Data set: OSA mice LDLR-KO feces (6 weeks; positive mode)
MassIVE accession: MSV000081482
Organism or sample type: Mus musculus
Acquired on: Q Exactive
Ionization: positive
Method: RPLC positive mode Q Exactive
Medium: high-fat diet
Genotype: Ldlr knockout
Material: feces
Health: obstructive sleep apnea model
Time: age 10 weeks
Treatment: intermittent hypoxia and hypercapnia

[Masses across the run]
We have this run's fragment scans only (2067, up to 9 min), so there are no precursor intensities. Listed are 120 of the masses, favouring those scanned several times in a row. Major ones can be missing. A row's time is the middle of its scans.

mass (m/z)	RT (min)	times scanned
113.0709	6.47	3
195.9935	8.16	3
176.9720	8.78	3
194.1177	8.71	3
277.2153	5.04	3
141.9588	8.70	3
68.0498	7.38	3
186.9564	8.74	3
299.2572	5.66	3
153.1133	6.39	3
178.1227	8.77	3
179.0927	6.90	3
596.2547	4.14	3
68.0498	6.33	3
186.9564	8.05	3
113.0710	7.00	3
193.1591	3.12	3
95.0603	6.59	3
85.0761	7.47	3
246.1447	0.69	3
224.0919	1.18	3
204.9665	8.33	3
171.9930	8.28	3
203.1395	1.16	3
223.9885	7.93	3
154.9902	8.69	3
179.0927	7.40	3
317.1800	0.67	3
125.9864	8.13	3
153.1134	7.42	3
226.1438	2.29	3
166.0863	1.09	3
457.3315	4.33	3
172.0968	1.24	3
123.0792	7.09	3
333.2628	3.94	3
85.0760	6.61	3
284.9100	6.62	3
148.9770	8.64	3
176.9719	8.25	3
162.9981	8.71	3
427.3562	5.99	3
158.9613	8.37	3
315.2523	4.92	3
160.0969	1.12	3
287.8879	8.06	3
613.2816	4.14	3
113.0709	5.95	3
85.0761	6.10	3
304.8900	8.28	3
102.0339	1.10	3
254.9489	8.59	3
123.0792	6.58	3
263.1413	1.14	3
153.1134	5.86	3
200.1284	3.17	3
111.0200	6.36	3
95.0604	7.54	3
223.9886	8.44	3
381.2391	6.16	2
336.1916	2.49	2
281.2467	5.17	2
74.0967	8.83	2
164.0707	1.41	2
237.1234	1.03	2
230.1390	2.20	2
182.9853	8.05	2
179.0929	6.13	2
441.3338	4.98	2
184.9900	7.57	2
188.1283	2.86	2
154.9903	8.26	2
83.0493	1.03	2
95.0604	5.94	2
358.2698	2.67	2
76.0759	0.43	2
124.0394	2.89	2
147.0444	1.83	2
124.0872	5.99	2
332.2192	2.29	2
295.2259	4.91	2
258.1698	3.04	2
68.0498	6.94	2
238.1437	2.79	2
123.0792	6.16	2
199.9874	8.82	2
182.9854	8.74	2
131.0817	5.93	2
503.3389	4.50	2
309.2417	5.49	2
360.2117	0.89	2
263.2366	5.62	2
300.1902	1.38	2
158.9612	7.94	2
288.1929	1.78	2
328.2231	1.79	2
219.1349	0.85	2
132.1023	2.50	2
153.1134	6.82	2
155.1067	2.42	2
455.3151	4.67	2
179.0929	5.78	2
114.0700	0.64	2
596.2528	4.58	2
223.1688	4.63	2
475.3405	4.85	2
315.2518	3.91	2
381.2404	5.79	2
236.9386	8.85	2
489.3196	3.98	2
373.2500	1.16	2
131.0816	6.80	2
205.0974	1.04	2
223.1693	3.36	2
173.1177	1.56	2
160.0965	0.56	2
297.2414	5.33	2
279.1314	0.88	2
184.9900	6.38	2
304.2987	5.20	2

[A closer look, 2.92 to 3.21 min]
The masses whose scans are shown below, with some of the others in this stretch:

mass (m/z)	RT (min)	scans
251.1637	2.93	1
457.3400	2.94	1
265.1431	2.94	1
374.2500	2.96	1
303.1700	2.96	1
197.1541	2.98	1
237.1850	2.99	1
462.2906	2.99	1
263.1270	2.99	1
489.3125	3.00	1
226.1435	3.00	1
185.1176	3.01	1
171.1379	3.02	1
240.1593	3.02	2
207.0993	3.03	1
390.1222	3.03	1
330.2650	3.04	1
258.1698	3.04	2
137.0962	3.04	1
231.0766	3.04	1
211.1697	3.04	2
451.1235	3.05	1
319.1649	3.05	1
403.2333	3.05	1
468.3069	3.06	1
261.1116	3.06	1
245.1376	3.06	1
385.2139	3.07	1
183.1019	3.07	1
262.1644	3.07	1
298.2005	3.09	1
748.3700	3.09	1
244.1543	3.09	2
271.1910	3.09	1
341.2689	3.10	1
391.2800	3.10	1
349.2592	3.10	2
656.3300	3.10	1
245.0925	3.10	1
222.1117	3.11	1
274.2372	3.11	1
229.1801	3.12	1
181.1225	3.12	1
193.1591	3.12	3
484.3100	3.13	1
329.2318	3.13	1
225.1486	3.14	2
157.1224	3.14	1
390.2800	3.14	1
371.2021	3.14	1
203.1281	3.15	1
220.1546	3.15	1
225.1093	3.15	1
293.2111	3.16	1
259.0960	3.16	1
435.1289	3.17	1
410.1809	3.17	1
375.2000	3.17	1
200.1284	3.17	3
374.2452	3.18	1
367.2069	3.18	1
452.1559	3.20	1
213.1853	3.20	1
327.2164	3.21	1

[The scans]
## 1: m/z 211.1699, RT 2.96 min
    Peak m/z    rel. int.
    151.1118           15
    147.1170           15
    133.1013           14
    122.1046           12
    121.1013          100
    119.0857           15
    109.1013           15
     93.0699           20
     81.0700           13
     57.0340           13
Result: C13H23O2+; most likely C13H22O2 as [M+H]+. No structure assigned.
Peak formulas, by exact mass: 151.1118 C10H15O+ (loss of C3H8O) | 147.1170 C11H15+ | 133.1013 C10H13+ | 109.1013 C8H13+ (loss of C5H10O2) | 93.0699 C7H9+ (loss of C6H14O2) | 81.0700 C6H9+ (loss of C7H14O2) | 57.0340 C3H5O+ (loss of C10H18O)

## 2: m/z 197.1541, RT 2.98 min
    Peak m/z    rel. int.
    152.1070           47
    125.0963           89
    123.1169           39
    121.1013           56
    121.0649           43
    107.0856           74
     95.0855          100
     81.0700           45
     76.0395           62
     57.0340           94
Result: Ion formula C12H21O2+; adduct and structure open.
Peak formulas, by exact mass: 125.0963 C8H13O+ (loss of C4H8O) | 123.1169 C9H15+ (loss of C3H6O2) | 107.0856 C8H11+ (loss of C4H10O2) | 95.0855 C7H11+ (loss of C5H10O2) | 81.0700 C6H9+ (loss of C6H12O2) | 57.0340 C3H5O+ (loss of C9H16O)

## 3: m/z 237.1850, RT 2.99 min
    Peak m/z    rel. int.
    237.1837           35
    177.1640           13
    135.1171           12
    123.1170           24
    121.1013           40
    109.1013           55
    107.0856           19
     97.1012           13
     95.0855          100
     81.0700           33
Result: Ion formula C15H25O2+; adduct and structure open.
Peak formulas, by exact mass: 237.1837 C15H25O2+ precursor | 177.1640 C13H21+ (loss of C2H4O2) | 135.1171 C10H15+ (loss of C5H10O2) | 123.1170 C9H15+ (loss of C6H10O2) | 109.1013 C8H13+ (loss of C7H12O2) | 107.0856 C8H11+ (loss of C7H14O2) | 97.1012 C7H13+ (loss of C8H12O2) | 95.0855 C7H11+ (loss of C8H14O2) | 81.0700 C6H9+ (loss of C9H16O2)

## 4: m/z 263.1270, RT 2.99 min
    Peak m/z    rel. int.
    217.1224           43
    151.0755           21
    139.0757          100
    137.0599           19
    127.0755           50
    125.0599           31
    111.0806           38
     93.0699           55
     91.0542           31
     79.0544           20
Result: Ion formula C15H19O4+; adduct and structure open.
Peak formulas, by exact mass: 217.1224 C14H17O2+ (loss of CH2O2) | 151.0755 C9H11O2+ (loss of C6H8O2) | 139.0757 C8H11O2+ (loss of C7H8O2) | 137.0599 C8H9O2+ (loss of C7H10O2) | 127.0755 C7H11O2+ (loss of C8H8O2) | 125.0599 C7H9O2+ (loss of C8H10O2) | 111.0806 C7H11O+ (loss of C8H8O3) | 93.0699 C7H9+ (loss of C8H10O4) | 91.0542 C7H7+ (loss of C8H12O4) | 79.0544 C6H7+ (loss of C9H12O4)

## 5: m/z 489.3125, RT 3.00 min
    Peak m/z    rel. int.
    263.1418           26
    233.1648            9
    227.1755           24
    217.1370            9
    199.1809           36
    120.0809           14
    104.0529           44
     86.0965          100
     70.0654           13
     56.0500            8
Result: Ion formula probably C23H45N4O5S+.
Peak formulas, by exact mass: 233.1648 C14H21N2O+ | 227.1755 C12H23N2O2+ | 217.1370 C10H21N2OS+ | 199.1809 C11H23N2O+ | 120.0809 C8H10N+ | 104.0529 C4H10NS+ | 86.0965 C5H12N+ | 70.0654 C4H8N+ | 56.0500 C3H6N+

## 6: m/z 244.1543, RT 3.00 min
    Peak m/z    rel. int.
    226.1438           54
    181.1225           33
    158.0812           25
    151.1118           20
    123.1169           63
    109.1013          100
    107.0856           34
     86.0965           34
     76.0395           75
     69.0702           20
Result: Ion formula C12H22NO4+; adduct and structure open.
Peak formulas, by exact mass: 226.1438 C12H20NO3+ (loss of H2O) | 181.1225 C11H17O2+ (loss of CH5NO2) | 158.0812 C7H12NO3+ (loss of C5H10O) | 151.1118 C10H15O+ (loss of C2H7NO3) | 123.1169 C9H15+ (loss of C3H7NO4) | 109.1013 C8H13+ (loss of C4H9NO4) | 107.0856 C8H11+ (loss of C4H11NO4) | 86.0965 C5H12N+ (loss of C7H10O4) | 76.0395 C2H6NO2+ (loss of C10H16O2) | 69.0702 C5H9+ (loss of C7H13NO4)

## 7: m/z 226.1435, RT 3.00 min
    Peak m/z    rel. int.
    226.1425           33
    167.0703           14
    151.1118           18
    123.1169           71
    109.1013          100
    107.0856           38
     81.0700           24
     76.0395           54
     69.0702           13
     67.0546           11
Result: Ion formula C12H20NO3+; adduct and structure open. Class: Carboxylic acids and derivatives.
Peak formulas, by exact mass: 226.1425 C12H20NO3+ precursor | 167.0703 C9H11O3+ (loss of C3H9N) | 151.1118 C10H15O+ (loss of C2H5NO2) | 123.1169 C9H15+ (loss of C3H5NO3) | 109.1013 C8H13+ (loss of C4H7NO3) | 107.0856 C8H11+ (loss of C4H9NO3) | 81.0700 C6H9+ (loss of C6H11NO3) | 76.0395 C2H6NO2+ (loss of C10H14O) | 69.0702 C5H9+ (loss of C7H11NO3) | 67.0546 C5H7+ (loss of C7H13NO3)

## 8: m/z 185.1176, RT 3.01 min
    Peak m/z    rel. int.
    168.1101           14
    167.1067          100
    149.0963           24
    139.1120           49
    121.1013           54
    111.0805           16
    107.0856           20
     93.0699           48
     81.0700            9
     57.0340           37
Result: Ion formula C10H17O3+; adduct and structure open.
Peak formulas, by exact mass: 167.1067 C10H15O2+ (loss of H2O) | 149.0963 C10H13O+ (loss of 2 H2O) | 139.1120 C9H15O+ (loss of CH2O2) | 111.0805 C7H11O+ (loss of C3H6O2) | 107.0856 C8H11+ (loss of C2H6O3) | 93.0699 C7H9+ (loss of C3H8O3) | 81.0700 C6H9+ (loss of C4H8O3) | 57.0340 C3H5O+ (loss of C7H12O2)

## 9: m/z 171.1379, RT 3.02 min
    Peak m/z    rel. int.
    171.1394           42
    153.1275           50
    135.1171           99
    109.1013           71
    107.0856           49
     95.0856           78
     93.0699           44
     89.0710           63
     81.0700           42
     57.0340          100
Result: Ion formula C10H19O2+; adduct and structure open.
Peak formulas, by exact mass: 171.1394 C10H19O2+ precursor | 153.1275 C10H17O+ (loss of H2O) | 135.1171 C10H15+ (loss of 2 H2O) | 109.1013 C8H13+ (loss of C2H6O2) | 107.0856 C8H11+ | 95.0856 C7H11+ (loss of C3H8O2) | 93.0699 C7H9+ | 81.0700 C6H9+ (loss of C4H10O2) | 57.0340 C3H5O+ (loss of C7H14O)

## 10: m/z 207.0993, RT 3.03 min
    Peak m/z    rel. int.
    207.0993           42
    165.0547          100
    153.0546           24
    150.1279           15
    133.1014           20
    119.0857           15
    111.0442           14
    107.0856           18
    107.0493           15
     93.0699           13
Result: Ion formula C10H16NaO3+; adduct and structure open. Another ion of the same compound would help confirm this.

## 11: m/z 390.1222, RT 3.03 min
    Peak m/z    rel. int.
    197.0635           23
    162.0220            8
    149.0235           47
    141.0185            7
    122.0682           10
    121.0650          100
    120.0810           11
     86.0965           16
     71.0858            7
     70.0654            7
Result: Fragments with one fitting formula: 120.0810 C8H10N+, 86.0965 C5H12N+, 71.0858 C5H11+, 70.0654 C4H8N+. Formula candidates: C16H24NO8S+, score 0.46.

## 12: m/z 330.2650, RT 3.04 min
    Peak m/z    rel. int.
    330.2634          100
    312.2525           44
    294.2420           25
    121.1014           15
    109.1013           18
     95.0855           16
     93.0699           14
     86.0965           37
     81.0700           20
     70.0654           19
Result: C18H36NO4+; most likely C18H35NO4 as [M+H]+. No structure assigned.
Peak formulas, by exact mass: 330.2634 C18H36NO4+ precursor | 312.2525 C18H34NO3+ (loss of H2O) | 294.2420 C18H32NO2+ (loss of 2 H2O) | 109.1013 C8H13+ | 95.0855 C7H11+ | 93.0699 C7H9+ | 86.0965 C5H12N+ | 81.0700 C6H9+ | 70.0654 C4H8N+

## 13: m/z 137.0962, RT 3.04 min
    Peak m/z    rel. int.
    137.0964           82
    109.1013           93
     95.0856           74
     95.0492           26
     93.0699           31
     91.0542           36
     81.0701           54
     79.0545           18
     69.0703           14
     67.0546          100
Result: Ion formula C9H13O+; adduct and structure open.
Peak formulas, by exact mass: 137.0964 C9H13O+ precursor | 109.1013 C8H13+ (loss of CO) | 95.0856 C7H11+ (loss of C2H2O) | 95.0492 C6H7O+ (loss of C3H6) | 93.0699 C7H9+ (loss of C2H4O) | 91.0542 C7H7+ (loss of C2H6O) | 81.0701 C6H9+ (loss of C3H4O) | 79.0545 C6H7+ (loss of C3H6O) | 69.0703 C5H9+ (loss of C4H4O) | 67.0546 C5H7+ (loss of C4H6O)

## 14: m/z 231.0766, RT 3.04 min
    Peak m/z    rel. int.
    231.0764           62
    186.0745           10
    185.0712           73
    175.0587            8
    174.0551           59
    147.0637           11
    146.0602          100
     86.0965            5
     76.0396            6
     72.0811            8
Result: C12H11N2O3+; most likely C12H10N2O3 as [M+H]+. No structure assigned. Class: Carboxylic acids and derivatives.
Chance of each structure for C12H10N2O3 [M+H]+: 2-(quinoline-2-carbonylamino)acetic acid, O=C(O)CNC(=O)c1ccc2ccccc2n1 (0.45) | 2-(isoquinoline-1-carbonylamino)acetic acid, O=C(O)CNC(=O)c1nccc2ccccc12 (in silico) (0.08) | other (0.47)
Peak formulas, by exact mass: 231.0764 C12H11N2O3+ precursor | 185.0712 C11H9N2O+ (loss of CH2O2) | 174.0551 C10H8NO2+ (loss of C2H3NO) | 146.0602 C9H8NO+ (loss of C3H3NO2) | 76.0396 C2H6NO2+ (loss of C10H5NO)

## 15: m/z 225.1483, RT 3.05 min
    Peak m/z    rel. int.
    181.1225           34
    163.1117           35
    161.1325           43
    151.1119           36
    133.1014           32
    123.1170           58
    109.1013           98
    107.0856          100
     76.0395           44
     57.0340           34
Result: Ion formula C13H21O3+; adduct and structure open.
Peak formulas, by exact mass: 181.1225 C11H17O2+ (loss of C2H4O) | 163.1117 C11H15O+ (loss of C2H6O2) | 161.1325 C12H17+ (loss of CH2O2 + H2O) | 151.1119 C10H15O+ (loss of C3H6O2) | 133.1014 C10H13+ (loss of C3H8O3) | 123.1170 C9H15+ (loss of C4H6O3) | 109.1013 C8H13+ (loss of C5H8O3) | 107.0856 C8H11+ (loss of C5H10O3) | 57.0340 C3H5O+ (loss of C10H16O2)

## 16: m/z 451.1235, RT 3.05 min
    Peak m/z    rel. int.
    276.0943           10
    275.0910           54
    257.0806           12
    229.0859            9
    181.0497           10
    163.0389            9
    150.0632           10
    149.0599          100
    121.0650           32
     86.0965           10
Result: Losses from the precursor: C6H8O6 to 275.0910. Fragments with one fitting formula: 86.0965 C5H12N+.

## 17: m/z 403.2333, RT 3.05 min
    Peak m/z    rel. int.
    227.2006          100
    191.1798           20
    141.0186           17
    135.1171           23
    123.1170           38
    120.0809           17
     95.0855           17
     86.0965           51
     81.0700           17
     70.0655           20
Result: Losses from the precursor: C6H8O6 to 227.2006. Fragments with one fitting formula: 135.1171 C10H15+, 123.1170 C9H15+, 120.0809 C8H10N+, 95.0855 C7H11+, 86.0965 C5H12N+, 81.0700 C6H9+, 70.0655 C4H8N+.

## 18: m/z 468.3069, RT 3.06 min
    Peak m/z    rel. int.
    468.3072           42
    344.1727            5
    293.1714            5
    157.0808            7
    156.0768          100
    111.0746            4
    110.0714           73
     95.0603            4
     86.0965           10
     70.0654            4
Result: C24H42N3O6+; most likely C24H41N3O6 as [M+H]+. No structure assigned. Class: Carboxylic acids and derivatives.
Peak formulas, by exact mass: 468.3072 C24H42N3O6+ precursor | 293.1714 C12H25N2O6+ (loss of C12H17N) | 156.0768 C6H10N3O2+ | 110.0714 C5H8N3+ | 95.0603 C5H7N2+ | 86.0965 C5H12N+

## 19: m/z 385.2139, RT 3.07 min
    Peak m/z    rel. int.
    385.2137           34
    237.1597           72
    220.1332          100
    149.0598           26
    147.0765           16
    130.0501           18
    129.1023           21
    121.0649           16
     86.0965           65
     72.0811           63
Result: Ion formula probably C22H29N2O4+.
Peak formulas, by exact mass: 385.2137 C22H29N2O4+ precursor | 237.1597 C13H21N2O2+ (loss of C9H8O2) | 220.1332 C13H18NO2+ (loss of C9H11NO2) | 149.0598 C9H9O2+ | 147.0765 C5H11N2O3+ | 130.0501 C5H8NO3+ | 129.1023 C6H13N2O+ | 121.0649 C8H9O+ | 86.0965 C5H12N+ | 72.0811 C4H10N+

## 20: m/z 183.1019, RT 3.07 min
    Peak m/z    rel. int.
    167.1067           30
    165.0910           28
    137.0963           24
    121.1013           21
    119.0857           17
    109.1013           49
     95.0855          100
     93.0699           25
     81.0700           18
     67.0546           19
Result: Ion formula C10H15O3+; adduct and structure open.
Peak formulas, by exact mass: 165.0910 C10H13O2+ (loss of H2O) | 137.0963 C9H13O+ (loss of CH2O2) | 119.0857 C9H11+ (loss of CH2O2 + H2O) | 109.1013 C8H13+ (loss of C2H2O3) | 95.0855 C7H11+ (loss of C3H4O3) | 93.0699 C7H9+ (loss of C3H6O3) | 81.0700 C6H9+ (loss of C4H6O3) | 67.0546 C5H7+ (loss of C5H8O3)

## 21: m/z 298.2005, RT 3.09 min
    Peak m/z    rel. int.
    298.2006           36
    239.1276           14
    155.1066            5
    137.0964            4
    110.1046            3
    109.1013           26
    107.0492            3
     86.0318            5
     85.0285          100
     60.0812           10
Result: Lipid: CAR 9:2 (C16H27NO4, [M+H]+).
Peak formulas, by exact mass: 298.2006 C16H28NO4+ precursor | 239.1276 C13H19O4+ (loss of C3H9N) | 155.1066 C9H15O2+ (loss of C7H13NO2) | 137.0964 C9H13O+ (loss of C7H15NO3) | 109.1013 C8H13+ (loss of C8H15NO4) | 85.0285 C4H5O2+ | 60.0812 C3H10N+

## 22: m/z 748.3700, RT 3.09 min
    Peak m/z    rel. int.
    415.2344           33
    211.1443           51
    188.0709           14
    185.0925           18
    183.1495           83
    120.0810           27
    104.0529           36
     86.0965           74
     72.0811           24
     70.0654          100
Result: [M+H]+ of C35H53N7O9S; a weak lead is CSCCC(NC(=O)C(NC(=O)C(N)C(C)O)C(C)O)C(=O)N1CCCC1C(=O)NC(CC(C)C)C(=O)NC(Cc1c[nH]c2ccccc12)C(=O)O or something close to it. Class: Carboxylic acids and derivatives.
Chance of each structure for C35H53N7O9S [M+H]+: CSCCC(NC(=O)C(NC(=O)C(N)C(C)O)C(C)O)C(=O)N1CCCC1C(=O)NC(CC(C)C)C(=O)NC(Cc1c[nH]c2ccccc12)C(=O)O (0.33) | other (0.67)
Peak formulas, by exact mass: 211.1443 C11H19N2O2+ | 185.0925 C8H13N2O3+ | 183.1495 C10H19N2O+ | 120.0810 C8H10N+ | 104.0529 C4H10NS+ | 86.0965 C5H12N+ | 72.0811 C4H10N+ | 70.0654 C4H8N+

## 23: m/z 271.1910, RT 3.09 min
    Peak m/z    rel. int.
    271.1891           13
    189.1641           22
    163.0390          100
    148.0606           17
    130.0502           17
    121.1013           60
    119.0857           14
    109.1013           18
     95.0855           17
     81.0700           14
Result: Ion formula probably C15H27O4+.
Peak formulas, by exact mass: 271.1891 C15H27O4+ precursor | 189.1641 C14H21+ | 119.0857 C9H11+ | 109.1013 C8H13+ (loss of C7H14O4) | 95.0855 C7H11+ (loss of C8H16O4) | 81.0700 C6H9+ (loss of C9H18O4)

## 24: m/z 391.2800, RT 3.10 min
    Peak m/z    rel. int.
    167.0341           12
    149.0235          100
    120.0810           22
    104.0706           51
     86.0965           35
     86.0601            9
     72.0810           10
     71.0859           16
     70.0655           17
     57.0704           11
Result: Fragments with one fitting formula: 120.0810 C8H10N+, 104.0706 C4H10NO2+, 86.0965 C5H12N+, 86.0601 C4H8NO+, 72.0810 C4H10N+, 71.0859 C5H11+, 70.0655 C4H8N+, 57.0704 C4H9+.

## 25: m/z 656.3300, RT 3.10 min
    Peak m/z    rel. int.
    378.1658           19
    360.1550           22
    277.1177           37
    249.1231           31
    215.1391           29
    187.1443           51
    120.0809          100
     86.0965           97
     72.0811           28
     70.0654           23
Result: C33H46N5O9+; most likely C33H45N5O9 as [M+H]+. No structure assigned. Class: Carboxylic acids and derivatives.
Chance of each structure for C33H45N5O9 [M+H]+: CCC(C)C(NC(=O)C(NC(=O)C(CCC(=O)O)NC(=O)C(N)Cc1ccccc1)C(C)O)C(=O)NC(Cc1ccccc1)C(=O)O (in silico) (0.07) | CC(C)CC(NC(=O)C(NC(=O)C(CCC(=O)O)NC(=O)C(N)Cc1ccccc1)C(C)O)C(=O)NC(Cc1ccccc1)C(=O)O (in silico) (0.06) | other (0.87)
Peak formulas, by exact mass: 378.1658 C18H24N3O6+ | 360.1550 C18H22N3O5+ | 277.1177 C14H17N2O4+ | 249.1231 C13H17N2O3+ | 215.1391 C10H19N2O3+ | 187.1443 C9H19N2O2+ | 120.0809 C8H10N+ | 86.0965 C5H12N+ | 72.0811 C4H10N+ | 70.0654 C4H8N+

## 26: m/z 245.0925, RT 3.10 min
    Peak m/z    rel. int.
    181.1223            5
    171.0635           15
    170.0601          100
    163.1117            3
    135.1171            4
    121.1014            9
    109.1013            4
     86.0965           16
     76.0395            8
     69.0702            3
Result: C13H13N2O3+; most likely C13H12N2O3 as [M+H]+. No structure assigned.
Chance of each structure for C13H12N2O3 [M+H]+: 2-[3-(1H-indol-2-yl)prop-2-enoylamino]acetic acid, O=C(O)CNC(=O)C=Cc1cc2ccccc2[nH]1 (0.14) | Indolyl-3-acryloylglycine, O=C(O)CNC(=O)C=Cc1c[nH]c2ccccc12 (0.11) | other (0.75)
Peak formulas, by exact mass: 170.0601 C11H8NO+ (loss of C2H5NO2) | 76.0395 C2H6NO2+ (loss of C11H7NO)

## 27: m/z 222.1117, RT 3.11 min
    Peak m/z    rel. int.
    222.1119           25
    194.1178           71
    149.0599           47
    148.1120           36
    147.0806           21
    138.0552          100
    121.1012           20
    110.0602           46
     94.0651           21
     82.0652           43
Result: Ion formula C12H16NO3+; adduct and structure open.
Peak formulas, by exact mass: 222.1119 C12H16NO3+ precursor | 194.1178 C11H16NO2+ (loss of CO) | 149.0599 C9H9O2+ (loss of C3H7NO) | 148.1120 C10H14N+ (loss of C2H2O3) | 147.0806 C10H11O+ (loss of C2H5NO2) | 138.0552 C7H8NO2+ (loss of C5H8O) | 110.0602 C6H8NO+ (loss of C6H8O2) | 94.0651 C6H8N+ (loss of C6H8O3) | 82.0652 C5H8N+ (loss of C7H8O3)

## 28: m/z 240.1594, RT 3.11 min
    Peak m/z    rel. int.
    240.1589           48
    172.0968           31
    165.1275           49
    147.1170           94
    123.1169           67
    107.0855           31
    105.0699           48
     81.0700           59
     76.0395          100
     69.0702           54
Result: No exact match. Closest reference: 3-hydroxydecanoyl glycine, CCCCCCCC(O)CC(=O)NCC(=O)O ([M+H-H2O]+ 228.1594), shifted by +12.0000 (+C). That gives C13H22NO3+. The link is tentative.
Peak formulas, by exact mass: 240.1589 C13H22NO3+ precursor | 165.1275 C11H17O+ (loss of C2H5NO2) | 147.1170 C11H15+ (loss of C2H7NO3) | 123.1169 C9H15+ (loss of C4H7NO3) | 107.0855 C8H11+ (loss of C5H11NO3) | 105.0699 C8H9+ (loss of C5H13NO3) | 81.0700 C6H9+ (loss of C7H13NO3) | 76.0395 C2H6NO2+ (loss of C11H16O) | 69.0702 C5H9+ (loss of C8H13NO3)

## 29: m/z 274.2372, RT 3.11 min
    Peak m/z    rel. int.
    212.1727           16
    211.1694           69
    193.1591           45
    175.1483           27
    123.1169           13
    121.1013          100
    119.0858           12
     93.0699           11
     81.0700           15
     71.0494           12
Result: Formula candidates: C15H32NO3+, score 0.50. Under C15H32NO3+: assigned ions: 211.1694 C13H23O2+, 193.1591 C13H21O+, 175.1483 C13H19+, 123.1169 C9H15+, 119.0858 C9H11+, 93.0699 C7H9+, 81.0700 C6H9+, 71.0494 C4H7O+.

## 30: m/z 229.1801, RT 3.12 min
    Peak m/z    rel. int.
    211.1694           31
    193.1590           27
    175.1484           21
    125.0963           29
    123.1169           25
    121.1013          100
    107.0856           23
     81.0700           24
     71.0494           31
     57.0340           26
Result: Ion formula C13H25O3+; adduct and structure open.
Peak formulas, by exact mass: 211.1694 C13H23O2+ (loss of H2O) | 193.1590 C13H21O+ (loss of 2 H2O) | 175.1484 C13H19+ (loss of 3 H2O) | 125.0963 C8H13O+ (loss of C5H12O2) | 123.1169 C9H15+ (loss of C4H10O3) | 107.0856 C8H11+ | 81.0700 C6H9+ (loss of C7H16O3) | 71.0494 C4H7O+ (loss of C9H18O2) | 57.0340 C3H5O+ (loss of C10H20O2)

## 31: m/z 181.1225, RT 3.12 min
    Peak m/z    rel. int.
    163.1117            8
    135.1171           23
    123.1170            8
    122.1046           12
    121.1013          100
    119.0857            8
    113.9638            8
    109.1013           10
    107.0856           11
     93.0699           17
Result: Ion formula C11H17O2+; adduct and structure open. May be an in-source fragment.
Peak formulas, by exact mass: 163.1117 C11H15O+ (loss of H2O) | 135.1171 C10H15+ (loss of CH2O2) | 123.1170 C9H15+ (loss of C2H2O2) | 119.0857 C9H11+ (loss of C2H6O2) | 109.1013 C8H13+ (loss of C3H4O2) | 107.0856 C8H11+ (loss of C3H6O2) | 93.0699 C7H9+ (loss of C4H8O2)

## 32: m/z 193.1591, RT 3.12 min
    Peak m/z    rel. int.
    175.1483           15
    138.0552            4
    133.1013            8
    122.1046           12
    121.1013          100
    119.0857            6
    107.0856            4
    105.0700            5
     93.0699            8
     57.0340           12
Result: Appears at about the same time as scan 1, and the two masses fit one molecule, C13H22O2, as [M+H]+ there and [M+H-H2O]+ here. So this ion is probably C13H21O+.
Chance of each structure for C13H20O [M+H]+: 1-(2,4-dimethylcyclohex-3-en-1-yl)pent-1-en-3-one, CCC(=O)C=CC1CCC(C)=CC1C (0.19) | 1-(2,6,6-trimethylcyclohexa-1,3-dien-1-yl)butan-2-one, CCC(=O)CC1=C(C)C=CCC1(C)C (0.06) | other (0.75)
Peak formulas, by exact mass: 175.1483 C13H19+ (loss of H2O) | 133.1013 C10H13+ (loss of C3H8O) | 119.0857 C9H11+ (loss of C4H10O) | 105.0700 C8H9+ (loss of C5H12O) | 93.0699 C7H9+ (loss of C6H12O) | 57.0340 C3H5O+ (loss of C10H16)

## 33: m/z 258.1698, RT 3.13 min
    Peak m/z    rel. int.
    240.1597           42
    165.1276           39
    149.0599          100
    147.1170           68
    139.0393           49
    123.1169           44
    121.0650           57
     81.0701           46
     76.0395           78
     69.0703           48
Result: Ion formula C13H24NO4+; adduct and structure open. Class: Carboxylic acids and derivatives.
Peak formulas, by exact mass: 240.1597 C13H22NO3+ (loss of H2O) | 165.1276 C11H17O+ (loss of C2H7NO3) | 147.1170 C11H15+ | 139.0393 C7H7O3+ | 123.1169 C9H15+ (loss of C4H9NO4) | 121.0650 C8H9O+ | 81.0701 C6H9+ (loss of C7H15NO4) | 76.0395 C2H6NO2+ (loss of C11H18O2) | 69.0703 C5H9+ (loss of C8H15NO4)

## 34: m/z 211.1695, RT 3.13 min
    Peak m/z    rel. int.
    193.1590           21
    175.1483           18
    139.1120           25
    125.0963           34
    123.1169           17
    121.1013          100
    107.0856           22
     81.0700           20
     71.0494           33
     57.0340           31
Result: Ion formula C13H23O2+; adduct and structure open.
Peak formulas, by exact mass: 193.1590 C13H21O+ (loss of H2O) | 175.1483 C13H19+ (loss of 2 H2O) | 139.1120 C9H15O+ (loss of C4H8O) | 125.0963 C8H13O+ (loss of C5H10O) | 123.1169 C9H15+ (loss of C4H8O2) | 107.0856 C8H11+ (loss of C5H12O2) | 81.0700 C6H9+ (loss of C7H14O2) | 71.0494 C4H7O+ (loss of C9H16O) | 57.0340 C3H5O+ (loss of C10H18O)

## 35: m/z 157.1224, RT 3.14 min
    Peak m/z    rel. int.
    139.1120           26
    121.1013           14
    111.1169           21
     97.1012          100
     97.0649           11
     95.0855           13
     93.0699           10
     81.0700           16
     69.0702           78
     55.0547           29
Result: Ion formula C9H17O2+; adduct and structure open.
Peak formulas, by exact mass: 139.1120 C9H15O+ (loss of H2O) | 111.1169 C8H15+ (loss of CH2O2) | 97.1012 C7H13+ (loss of C2H4O2) | 97.0649 C6H9O+ (loss of C3H8O) | 95.0855 C7H11+ (loss of C2H6O2) | 93.0699 C7H9+ | 81.0700 C6H9+ (loss of C3H8O2) | 69.0702 C5H9+ (loss of C4H8O2) | 55.0547 C4H7+ (loss of C5H10O2)

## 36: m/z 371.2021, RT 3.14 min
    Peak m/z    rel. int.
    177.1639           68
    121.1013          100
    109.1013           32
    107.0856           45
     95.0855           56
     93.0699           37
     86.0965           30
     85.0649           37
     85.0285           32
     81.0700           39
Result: Fragments with one fitting formula: 109.1013 C8H13+, 107.0856 C8H11+, 95.0855 C7H11+, 93.0699 C7H9+, 86.0965 C5H12N+, 85.0285 C4H5O2+, 81.0700 C6H9+. Formula candidates: C14H31N2O9+, score 0.12.

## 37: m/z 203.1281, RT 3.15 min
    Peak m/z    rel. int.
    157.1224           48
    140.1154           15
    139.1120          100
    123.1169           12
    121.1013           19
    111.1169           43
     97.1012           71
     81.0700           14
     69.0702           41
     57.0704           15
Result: Ion formula C10H19O4+; adduct and structure open.
Peak formulas, by exact mass: 157.1224 C9H17O2+ (loss of CH2O2) | 139.1120 C9H15O+ (loss of CH2O2 + H2O) | 123.1169 C9H15+ (loss of CH4O4) | 111.1169 C8H15+ (loss of C2H4O4) | 97.1012 C7H13+ (loss of C3H6O4) | 81.0700 C6H9+ (loss of C4H10O4) | 69.0702 C5H9+ (loss of C5H10O4) | 57.0704 C4H9+ (loss of C6H10O4)

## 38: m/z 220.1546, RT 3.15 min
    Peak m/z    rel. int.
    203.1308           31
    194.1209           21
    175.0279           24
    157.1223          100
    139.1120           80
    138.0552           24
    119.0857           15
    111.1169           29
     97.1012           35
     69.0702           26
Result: C10H22NO4+; most likely C10H18O4 as [M+NH4]+. No structure assigned.
Peak formulas, by exact mass: 157.1223 C9H17O2+ (loss of CH5NO2) | 139.1120 C9H15O+ | 119.0857 C9H11+ | 111.1169 C8H15+ (loss of C2H7NO4) | 97.1012 C7H13+ (loss of C3H9NO4) | 69.0702 C5H9+ (loss of C5H13NO4)

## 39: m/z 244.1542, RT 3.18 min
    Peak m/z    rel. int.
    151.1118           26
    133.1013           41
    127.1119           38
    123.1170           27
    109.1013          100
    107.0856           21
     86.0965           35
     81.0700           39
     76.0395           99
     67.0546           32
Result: Ion formula C12H22NO4+; adduct and structure open. Class: Carboxylic acids and derivatives.
Peak formulas, by exact mass: 151.1118 C10H15O+ (loss of C2H7NO3) | 133.1013 C10H13+ | 127.1119 C8H15O+ (loss of C4H7NO3) | 123.1170 C9H15+ (loss of C3H7NO4) | 109.1013 C8H13+ (loss of C4H9NO4) | 107.0856 C8H11+ (loss of C4H11NO4) | 86.0965 C5H12N+ (loss of C7H10O4) | 81.0700 C6H9+ (loss of C6H13NO4) | 76.0395 C2H6NO2+ (loss of C10H16O2) | 67.0546 C5H7+ (loss of C7H15NO4)

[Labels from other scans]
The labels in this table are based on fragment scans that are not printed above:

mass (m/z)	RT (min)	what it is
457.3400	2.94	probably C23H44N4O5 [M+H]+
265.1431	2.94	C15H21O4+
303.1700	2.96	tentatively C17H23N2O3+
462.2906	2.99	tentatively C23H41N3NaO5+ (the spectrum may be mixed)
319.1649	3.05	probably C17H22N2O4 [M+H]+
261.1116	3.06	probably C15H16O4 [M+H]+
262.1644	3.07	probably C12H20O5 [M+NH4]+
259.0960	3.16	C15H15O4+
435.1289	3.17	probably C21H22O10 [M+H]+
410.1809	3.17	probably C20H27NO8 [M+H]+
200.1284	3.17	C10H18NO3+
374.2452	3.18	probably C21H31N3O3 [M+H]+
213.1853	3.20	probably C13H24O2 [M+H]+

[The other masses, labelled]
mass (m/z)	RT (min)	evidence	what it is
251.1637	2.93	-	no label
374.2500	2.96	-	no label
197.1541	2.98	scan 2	C12H21O2+
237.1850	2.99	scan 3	C15H25O2+
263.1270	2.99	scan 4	C15H19O4+
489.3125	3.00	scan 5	tentatively C23H45N4O5S+
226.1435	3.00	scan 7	C12H20NO3+
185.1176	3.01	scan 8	C10H17O3+
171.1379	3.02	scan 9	C10H19O2+
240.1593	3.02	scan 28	C13H22NO3+
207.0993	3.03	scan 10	probably C10H16NaO3+
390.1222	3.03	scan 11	no label
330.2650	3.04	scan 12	probably C18H35NO4 [M+H]+
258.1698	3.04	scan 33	C13H24NO4+
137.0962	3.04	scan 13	C9H13O+
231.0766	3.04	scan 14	probably C12H10N2O3 [M+H]+
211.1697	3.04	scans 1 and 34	probably C13H22O2 [M+H]+
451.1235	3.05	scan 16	no label
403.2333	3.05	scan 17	no label
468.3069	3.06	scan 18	probably C24H41N3O6 [M+H]+
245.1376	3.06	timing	probably [M+H]+ of the molecule that gives 262.1644 (C12H20O5)
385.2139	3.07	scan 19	tentatively C22H29N2O4+
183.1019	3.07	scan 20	C10H15O3+
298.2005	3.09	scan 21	CAR 9:2, C16H27NO4 [M+H]+
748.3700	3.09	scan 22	tentatively CSCCC(NC(=O)C(NC(=O)C(N)C(C)O)C(C)O)C(=O)N1CCCC1C(=O)NC(CC(C)C)C(=O)NC(Cc1c[nH]c2ccccc12)C(=O)O or an isomer, C35H53N7O9S [M+H]+
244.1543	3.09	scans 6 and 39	C12H22NO4+
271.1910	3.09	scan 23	tentatively C15H27O4+
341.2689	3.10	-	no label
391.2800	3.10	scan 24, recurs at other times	no label (perhaps background, or a peak's tail)
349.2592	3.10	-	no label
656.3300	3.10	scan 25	probably C33H45N5O9 [M+H]+
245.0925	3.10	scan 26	probably C13H12N2O3 [M+H]+
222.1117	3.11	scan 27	C12H16NO3+
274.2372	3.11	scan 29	no label
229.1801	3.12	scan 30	C13H25O3+
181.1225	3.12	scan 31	C11H17O2+
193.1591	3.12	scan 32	C13H21O+
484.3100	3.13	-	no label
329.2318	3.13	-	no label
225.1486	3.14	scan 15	C13H21O3+
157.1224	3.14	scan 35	C9H17O2+
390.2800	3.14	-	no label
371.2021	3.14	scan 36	no label
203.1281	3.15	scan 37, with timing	probably [M+H]+ of the molecule that gives 220.1546 (C10H18O4)
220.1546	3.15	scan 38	probably C10H18O4 [M+NH4]+
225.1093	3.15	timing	probably [M+Na]+ of the molecule that gives 220.1546 (C10H18O4)
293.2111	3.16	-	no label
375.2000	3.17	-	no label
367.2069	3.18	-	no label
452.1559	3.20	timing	probably [M+NH4]+ of the molecule that gives 435.1289 (C21H22O10)
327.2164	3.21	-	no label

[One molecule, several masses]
- At 3.07 min, 2 masses probably come from one molecule, C12H20O5: 262.1644 [M+NH4]+ and 245.1376 [M+H]+.
- At 3.15 min, 3 masses probably come from one molecule, C10H18O4: 220.1546 [M+NH4]+, 203.1281 [M+H]+ and 225.1093 [M+Na]+.
- At 3.17 min, 2 masses probably come from one molecule, C21H22O10: 435.1289 [M+H]+ and 452.1559 [M+NH4]+.